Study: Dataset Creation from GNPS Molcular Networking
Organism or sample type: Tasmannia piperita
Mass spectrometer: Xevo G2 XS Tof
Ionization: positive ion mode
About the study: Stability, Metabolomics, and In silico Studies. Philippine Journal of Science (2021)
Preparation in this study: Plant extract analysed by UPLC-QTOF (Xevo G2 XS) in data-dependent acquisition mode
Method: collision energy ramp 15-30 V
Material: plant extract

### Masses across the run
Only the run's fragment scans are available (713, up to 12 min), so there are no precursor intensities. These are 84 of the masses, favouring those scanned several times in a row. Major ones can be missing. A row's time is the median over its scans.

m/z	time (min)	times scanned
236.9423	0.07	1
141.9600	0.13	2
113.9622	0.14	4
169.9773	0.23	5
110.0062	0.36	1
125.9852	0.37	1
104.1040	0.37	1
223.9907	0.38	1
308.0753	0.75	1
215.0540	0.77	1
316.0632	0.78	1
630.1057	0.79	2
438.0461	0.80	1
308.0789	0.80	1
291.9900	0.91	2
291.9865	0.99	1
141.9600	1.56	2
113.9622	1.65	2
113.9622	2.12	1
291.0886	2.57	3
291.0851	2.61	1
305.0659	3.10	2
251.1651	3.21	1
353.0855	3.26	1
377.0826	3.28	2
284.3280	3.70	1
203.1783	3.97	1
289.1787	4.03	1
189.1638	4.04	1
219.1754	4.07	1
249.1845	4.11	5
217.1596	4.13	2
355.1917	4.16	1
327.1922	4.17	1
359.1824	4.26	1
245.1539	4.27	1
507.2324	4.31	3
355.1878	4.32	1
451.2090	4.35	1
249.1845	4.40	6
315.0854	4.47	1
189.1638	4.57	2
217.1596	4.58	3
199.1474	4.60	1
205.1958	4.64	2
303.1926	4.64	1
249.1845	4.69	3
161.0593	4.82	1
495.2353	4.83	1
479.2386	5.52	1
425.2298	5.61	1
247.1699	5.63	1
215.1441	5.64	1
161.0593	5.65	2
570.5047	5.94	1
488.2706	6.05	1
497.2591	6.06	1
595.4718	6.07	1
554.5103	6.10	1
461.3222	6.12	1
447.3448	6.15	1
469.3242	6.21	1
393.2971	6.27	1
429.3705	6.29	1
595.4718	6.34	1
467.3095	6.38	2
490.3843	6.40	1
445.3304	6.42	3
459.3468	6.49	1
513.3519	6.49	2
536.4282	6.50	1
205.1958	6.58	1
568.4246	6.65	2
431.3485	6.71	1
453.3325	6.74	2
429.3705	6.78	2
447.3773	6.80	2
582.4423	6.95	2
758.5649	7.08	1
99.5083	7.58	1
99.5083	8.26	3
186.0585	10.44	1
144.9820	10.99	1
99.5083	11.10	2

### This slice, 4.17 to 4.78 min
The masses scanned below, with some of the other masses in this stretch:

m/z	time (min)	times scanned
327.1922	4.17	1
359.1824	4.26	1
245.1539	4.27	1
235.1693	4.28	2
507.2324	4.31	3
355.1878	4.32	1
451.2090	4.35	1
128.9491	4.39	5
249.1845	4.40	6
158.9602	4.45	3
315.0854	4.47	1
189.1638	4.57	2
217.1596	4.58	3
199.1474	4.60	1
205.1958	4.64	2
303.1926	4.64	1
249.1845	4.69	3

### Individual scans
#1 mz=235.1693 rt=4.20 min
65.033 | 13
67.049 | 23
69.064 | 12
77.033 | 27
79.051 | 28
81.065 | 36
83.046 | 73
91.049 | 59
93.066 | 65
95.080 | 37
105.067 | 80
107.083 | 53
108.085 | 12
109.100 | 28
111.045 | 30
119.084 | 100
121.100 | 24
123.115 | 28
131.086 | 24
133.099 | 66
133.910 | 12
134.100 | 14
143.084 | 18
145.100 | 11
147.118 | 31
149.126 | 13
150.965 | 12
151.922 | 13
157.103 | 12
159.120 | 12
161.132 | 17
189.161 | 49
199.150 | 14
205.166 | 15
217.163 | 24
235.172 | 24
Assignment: Composition C15H23O2+; not identified further. Some main peaks are unassigned, so the spectrum may be mixed.

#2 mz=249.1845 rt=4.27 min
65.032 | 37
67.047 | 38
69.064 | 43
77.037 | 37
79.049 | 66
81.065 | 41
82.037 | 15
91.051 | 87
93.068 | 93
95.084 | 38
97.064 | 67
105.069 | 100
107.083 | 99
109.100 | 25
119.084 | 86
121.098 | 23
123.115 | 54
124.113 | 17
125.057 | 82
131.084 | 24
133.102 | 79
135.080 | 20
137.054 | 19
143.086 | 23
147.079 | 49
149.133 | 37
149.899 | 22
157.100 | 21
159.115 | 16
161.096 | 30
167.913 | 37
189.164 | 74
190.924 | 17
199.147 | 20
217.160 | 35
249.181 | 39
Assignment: Best ion formula, uncertain: C16H25O2+. A better scan would help confirm this. Some main peaks are unassigned, so the spectrum may be mixed.

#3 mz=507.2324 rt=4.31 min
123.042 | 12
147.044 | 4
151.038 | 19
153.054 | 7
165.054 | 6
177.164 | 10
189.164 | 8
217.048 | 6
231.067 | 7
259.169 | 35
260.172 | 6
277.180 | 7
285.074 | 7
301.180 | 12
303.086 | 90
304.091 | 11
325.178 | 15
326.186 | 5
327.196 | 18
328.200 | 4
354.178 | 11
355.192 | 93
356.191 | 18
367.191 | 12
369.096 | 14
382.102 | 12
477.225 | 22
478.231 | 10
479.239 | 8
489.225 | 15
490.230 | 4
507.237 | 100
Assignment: Tentative formulas, best first: C25H35N2O9+, score 0.53; C28H36NaO7+, score 0.16. If right, neutral C25H34N2O9, [M+H]+. Under C25H35N2O9+: assigned product ions: 489.225 C25H33N2O8+, 479.239 C24H35N2O8+, 477.225 C24H33N2O8+, 369.096 C15H17N2O9+, 367.191 C23H27O4+, 355.192 C22H27O4+, 327.196 C21H27O3+, 303.086 C16H15O6+, 301.180 C19H25O3+, 277.180 C17H25O3+, 259.169 C17H23O2+, 217.048 C12H9O4+, 189.164 C14H21+, 177.164 C13H21+, 165.054 C9H9O3+, 153.054 C8H9O3+, 151.038 C8H7O3+, 147.044 C9H7O2+. Mass differences fit H2O to 489.225, CH2O to 477.225.

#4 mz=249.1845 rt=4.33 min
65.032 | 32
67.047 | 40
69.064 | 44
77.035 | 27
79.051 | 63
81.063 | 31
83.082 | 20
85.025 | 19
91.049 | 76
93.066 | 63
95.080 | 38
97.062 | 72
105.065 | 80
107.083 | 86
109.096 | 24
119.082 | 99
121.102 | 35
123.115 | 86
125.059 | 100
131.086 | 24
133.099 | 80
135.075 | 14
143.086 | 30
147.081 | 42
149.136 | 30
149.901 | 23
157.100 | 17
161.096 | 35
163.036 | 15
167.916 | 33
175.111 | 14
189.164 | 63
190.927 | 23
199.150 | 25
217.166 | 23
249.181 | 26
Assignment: Composition C16H25O2+; not identified further. Some main peaks are unassigned, so the spectrum may be mixed.

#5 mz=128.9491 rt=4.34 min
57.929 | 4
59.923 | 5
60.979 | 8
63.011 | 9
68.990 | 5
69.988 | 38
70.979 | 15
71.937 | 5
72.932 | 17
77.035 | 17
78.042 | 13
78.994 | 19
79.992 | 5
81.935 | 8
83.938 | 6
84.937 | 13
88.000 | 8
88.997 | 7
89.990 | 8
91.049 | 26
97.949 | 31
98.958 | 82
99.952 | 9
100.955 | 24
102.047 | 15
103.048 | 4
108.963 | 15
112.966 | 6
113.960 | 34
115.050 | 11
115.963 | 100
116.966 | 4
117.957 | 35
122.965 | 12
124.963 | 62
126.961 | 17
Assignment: Reads as inorganic or metal-containing ion.

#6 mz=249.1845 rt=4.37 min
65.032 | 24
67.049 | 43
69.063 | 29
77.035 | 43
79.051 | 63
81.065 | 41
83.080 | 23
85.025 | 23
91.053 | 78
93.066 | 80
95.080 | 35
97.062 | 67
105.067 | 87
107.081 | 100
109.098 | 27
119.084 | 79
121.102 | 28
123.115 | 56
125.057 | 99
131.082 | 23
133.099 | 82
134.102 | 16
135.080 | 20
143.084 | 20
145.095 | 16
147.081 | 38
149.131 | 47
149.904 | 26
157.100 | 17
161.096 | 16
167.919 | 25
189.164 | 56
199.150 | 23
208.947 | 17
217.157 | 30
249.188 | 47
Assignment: Mass differences fit C2H4O2 to 189.164.

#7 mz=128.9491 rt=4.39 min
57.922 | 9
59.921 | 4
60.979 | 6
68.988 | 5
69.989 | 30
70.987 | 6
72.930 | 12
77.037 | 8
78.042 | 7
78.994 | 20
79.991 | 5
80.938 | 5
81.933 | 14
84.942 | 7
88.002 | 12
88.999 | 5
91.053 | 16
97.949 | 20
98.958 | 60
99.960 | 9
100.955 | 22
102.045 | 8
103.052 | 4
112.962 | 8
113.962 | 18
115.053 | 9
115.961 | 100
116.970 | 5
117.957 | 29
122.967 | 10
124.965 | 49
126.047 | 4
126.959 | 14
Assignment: Reads as inorganic or metal-containing ion.

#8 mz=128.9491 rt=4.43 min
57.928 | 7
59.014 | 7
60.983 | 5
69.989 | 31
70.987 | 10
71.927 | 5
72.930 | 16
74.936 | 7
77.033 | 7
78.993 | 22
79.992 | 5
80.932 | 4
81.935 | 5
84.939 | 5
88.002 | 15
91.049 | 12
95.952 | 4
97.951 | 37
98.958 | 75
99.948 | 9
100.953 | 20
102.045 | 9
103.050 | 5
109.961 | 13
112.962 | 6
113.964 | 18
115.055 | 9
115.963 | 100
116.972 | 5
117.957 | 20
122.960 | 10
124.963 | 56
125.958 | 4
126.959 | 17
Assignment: Reads as inorganic or metal-containing ion.

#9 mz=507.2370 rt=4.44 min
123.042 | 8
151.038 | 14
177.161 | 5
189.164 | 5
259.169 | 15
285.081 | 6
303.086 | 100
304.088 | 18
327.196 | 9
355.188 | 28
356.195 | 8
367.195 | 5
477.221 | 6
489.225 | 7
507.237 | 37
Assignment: Tentative formulas, best first: C31H31N4O3+, score 0.14.

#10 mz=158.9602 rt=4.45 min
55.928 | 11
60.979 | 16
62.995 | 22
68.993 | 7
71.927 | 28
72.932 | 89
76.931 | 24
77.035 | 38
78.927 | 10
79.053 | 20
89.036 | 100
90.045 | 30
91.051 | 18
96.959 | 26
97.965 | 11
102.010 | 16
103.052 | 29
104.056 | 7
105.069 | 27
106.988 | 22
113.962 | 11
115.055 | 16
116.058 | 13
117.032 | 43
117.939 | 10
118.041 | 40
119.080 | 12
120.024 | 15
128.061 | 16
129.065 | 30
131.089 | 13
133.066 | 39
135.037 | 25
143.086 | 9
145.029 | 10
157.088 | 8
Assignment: Not annotated.

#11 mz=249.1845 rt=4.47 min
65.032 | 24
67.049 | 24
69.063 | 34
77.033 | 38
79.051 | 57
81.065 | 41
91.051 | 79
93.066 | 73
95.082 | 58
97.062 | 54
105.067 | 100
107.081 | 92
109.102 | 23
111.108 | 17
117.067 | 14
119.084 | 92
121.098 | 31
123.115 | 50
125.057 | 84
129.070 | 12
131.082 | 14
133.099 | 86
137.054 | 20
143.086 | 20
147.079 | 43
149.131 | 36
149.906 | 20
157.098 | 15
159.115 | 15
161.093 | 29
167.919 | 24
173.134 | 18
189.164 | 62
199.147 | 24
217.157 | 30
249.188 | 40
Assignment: Composition C16H25O2+; not identified further. Some main peaks are unassigned, so the spectrum may be mixed.

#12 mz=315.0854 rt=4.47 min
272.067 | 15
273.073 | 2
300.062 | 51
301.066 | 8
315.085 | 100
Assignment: [M+H]+ of C17H14O6; best candidate, uncertain: Pilloin, COc1cc(O)c2c(=O)cc(-c3ccc(OC)c(O)c3)oc2c1. Likely class: Flavonoids.
Fragment ions: 273.073 C15H13O5+ (loss of C2H2O); 315.085 C17H15O6+ precursor
Possible structures for C17H14O6 [M+H]+ (probability): Pilloin, COc1cc(O)c2c(=O)cc(-c3ccc(OC)c(O)c3)oc2c1 (69%); Velutin, COc1cc(O)c2c(=O)cc(-c3ccc(O)c(OC)c3)oc2c1 (8%); something else (23%)

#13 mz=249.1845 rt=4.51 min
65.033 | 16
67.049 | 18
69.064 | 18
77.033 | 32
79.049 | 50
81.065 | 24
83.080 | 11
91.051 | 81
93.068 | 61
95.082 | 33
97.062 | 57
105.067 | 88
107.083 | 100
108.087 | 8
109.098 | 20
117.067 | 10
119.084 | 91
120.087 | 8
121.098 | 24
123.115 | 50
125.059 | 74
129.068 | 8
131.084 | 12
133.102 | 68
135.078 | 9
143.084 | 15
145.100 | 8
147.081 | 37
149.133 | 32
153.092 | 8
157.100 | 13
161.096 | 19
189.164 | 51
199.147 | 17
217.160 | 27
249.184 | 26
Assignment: Composition C16H25O2+; not identified further. Some main peaks are unassigned, so the spectrum may be mixed.

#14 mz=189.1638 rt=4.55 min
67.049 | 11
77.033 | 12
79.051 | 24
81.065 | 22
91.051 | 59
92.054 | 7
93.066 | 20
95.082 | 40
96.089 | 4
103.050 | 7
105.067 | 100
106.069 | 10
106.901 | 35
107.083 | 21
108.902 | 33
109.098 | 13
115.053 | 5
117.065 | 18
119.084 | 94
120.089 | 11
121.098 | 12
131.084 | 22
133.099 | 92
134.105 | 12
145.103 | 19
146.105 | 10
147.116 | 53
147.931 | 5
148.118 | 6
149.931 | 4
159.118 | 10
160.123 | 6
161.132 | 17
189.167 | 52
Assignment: Unassigned.

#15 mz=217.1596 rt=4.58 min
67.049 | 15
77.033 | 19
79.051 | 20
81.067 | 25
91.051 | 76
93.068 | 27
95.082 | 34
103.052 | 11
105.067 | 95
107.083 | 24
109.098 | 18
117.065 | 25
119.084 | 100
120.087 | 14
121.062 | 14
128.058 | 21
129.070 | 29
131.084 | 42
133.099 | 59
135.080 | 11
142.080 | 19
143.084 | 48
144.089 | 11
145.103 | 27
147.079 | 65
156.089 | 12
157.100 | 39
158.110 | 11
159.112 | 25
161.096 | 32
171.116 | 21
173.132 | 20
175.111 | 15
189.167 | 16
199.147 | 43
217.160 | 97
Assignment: Best ion formula, uncertain: C15H21O+. This ion alone may not settle the call. Some main peaks are unassigned, so the spectrum may be mixed.

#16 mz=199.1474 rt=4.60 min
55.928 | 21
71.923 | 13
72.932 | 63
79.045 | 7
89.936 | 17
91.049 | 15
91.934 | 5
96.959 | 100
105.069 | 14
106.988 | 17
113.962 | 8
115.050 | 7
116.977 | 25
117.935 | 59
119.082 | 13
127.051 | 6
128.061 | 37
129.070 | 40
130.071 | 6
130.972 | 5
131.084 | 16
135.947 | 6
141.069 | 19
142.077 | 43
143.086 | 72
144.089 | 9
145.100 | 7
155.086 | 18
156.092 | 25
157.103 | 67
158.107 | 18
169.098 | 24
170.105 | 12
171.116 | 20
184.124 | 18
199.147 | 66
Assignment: Composition C15H19+; not identified further. Some main peaks are unassigned, so the spectrum may be mixed.

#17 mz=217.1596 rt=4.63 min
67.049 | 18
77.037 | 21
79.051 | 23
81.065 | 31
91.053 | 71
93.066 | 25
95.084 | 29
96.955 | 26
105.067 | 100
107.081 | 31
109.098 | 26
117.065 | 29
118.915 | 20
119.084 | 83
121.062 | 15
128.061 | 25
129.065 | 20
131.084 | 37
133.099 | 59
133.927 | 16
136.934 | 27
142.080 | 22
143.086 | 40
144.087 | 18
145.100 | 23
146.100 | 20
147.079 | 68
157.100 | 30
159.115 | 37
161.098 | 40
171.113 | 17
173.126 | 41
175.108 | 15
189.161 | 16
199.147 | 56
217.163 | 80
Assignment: Mass differences fit C4H8 to 161.098.

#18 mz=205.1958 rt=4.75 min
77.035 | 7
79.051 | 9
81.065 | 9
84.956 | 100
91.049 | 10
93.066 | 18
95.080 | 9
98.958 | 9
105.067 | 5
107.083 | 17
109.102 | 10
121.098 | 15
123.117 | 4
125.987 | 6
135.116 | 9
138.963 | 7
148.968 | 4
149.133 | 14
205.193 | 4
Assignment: Mass differences fit C4H8 to 149.133.

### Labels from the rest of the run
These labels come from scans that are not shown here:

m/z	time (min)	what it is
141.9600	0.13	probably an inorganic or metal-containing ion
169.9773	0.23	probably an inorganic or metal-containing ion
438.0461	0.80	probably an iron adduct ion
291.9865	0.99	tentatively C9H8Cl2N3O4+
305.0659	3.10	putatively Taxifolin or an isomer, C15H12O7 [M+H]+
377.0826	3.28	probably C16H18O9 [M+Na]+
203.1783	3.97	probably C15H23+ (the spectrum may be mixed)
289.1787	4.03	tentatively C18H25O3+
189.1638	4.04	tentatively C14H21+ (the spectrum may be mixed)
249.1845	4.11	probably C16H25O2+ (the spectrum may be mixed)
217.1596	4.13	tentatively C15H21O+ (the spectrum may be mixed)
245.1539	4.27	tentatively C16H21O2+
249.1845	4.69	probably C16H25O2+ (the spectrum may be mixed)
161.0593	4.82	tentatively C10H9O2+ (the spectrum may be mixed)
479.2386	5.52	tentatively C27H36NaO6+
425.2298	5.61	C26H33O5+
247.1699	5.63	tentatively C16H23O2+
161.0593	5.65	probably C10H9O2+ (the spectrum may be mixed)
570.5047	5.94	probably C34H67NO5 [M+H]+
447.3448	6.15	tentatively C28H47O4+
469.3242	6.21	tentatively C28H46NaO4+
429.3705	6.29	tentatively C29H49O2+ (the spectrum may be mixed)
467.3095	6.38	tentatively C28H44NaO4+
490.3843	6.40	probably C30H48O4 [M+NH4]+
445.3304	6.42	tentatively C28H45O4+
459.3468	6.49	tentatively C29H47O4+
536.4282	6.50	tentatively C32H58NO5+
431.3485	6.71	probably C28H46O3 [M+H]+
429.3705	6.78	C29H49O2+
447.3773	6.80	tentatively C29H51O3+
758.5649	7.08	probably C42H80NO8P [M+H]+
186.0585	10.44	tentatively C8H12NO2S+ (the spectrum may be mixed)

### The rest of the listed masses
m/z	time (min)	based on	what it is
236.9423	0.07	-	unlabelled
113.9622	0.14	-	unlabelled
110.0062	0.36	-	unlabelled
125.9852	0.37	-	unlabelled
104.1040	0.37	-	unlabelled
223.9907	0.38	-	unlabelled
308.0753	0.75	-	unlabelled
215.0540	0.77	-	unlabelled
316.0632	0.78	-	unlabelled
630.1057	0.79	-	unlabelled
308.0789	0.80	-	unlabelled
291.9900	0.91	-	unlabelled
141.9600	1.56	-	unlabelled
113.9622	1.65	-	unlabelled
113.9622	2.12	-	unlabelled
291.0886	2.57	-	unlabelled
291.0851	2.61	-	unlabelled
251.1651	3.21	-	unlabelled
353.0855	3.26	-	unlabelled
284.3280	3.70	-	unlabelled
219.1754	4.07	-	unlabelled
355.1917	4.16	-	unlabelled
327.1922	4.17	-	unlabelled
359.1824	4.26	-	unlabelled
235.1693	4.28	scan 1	probably C15H23O2+ (the spectrum may be mixed)
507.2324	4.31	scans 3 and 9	unlabelled
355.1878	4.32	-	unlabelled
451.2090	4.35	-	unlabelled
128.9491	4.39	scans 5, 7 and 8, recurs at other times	probably an inorganic or metal-containing ion (perhaps background, or a peak's tail)
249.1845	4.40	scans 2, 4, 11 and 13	tentatively C16H25O2+ (the spectrum may be mixed)
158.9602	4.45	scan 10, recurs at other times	unlabelled (perhaps background, or a peak's tail)
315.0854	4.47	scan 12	tentatively Pilloin, C17H14O6 [M+H]+
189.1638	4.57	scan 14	unlabelled
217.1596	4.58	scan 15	tentatively C15H21O+ (the spectrum may be mixed)
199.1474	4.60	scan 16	probably C15H19+ (the spectrum may be mixed)
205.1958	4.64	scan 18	unlabelled
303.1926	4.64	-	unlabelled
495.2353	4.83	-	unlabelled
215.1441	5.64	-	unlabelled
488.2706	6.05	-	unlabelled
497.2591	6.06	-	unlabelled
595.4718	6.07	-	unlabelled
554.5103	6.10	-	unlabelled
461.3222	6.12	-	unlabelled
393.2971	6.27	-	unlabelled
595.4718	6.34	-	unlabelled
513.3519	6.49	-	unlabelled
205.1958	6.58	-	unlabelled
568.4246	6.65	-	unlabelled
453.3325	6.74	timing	probably [M+Na]+ of the molecule that gives 431.3485 (C28H46O3)
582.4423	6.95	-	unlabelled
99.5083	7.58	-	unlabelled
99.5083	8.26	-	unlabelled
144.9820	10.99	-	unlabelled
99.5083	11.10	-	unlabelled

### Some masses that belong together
- At 6.71 min, 2 masses probably come from one molecule, C28H46O3: 431.3485 [M+H]+ and 453.3325 [M+Na]+.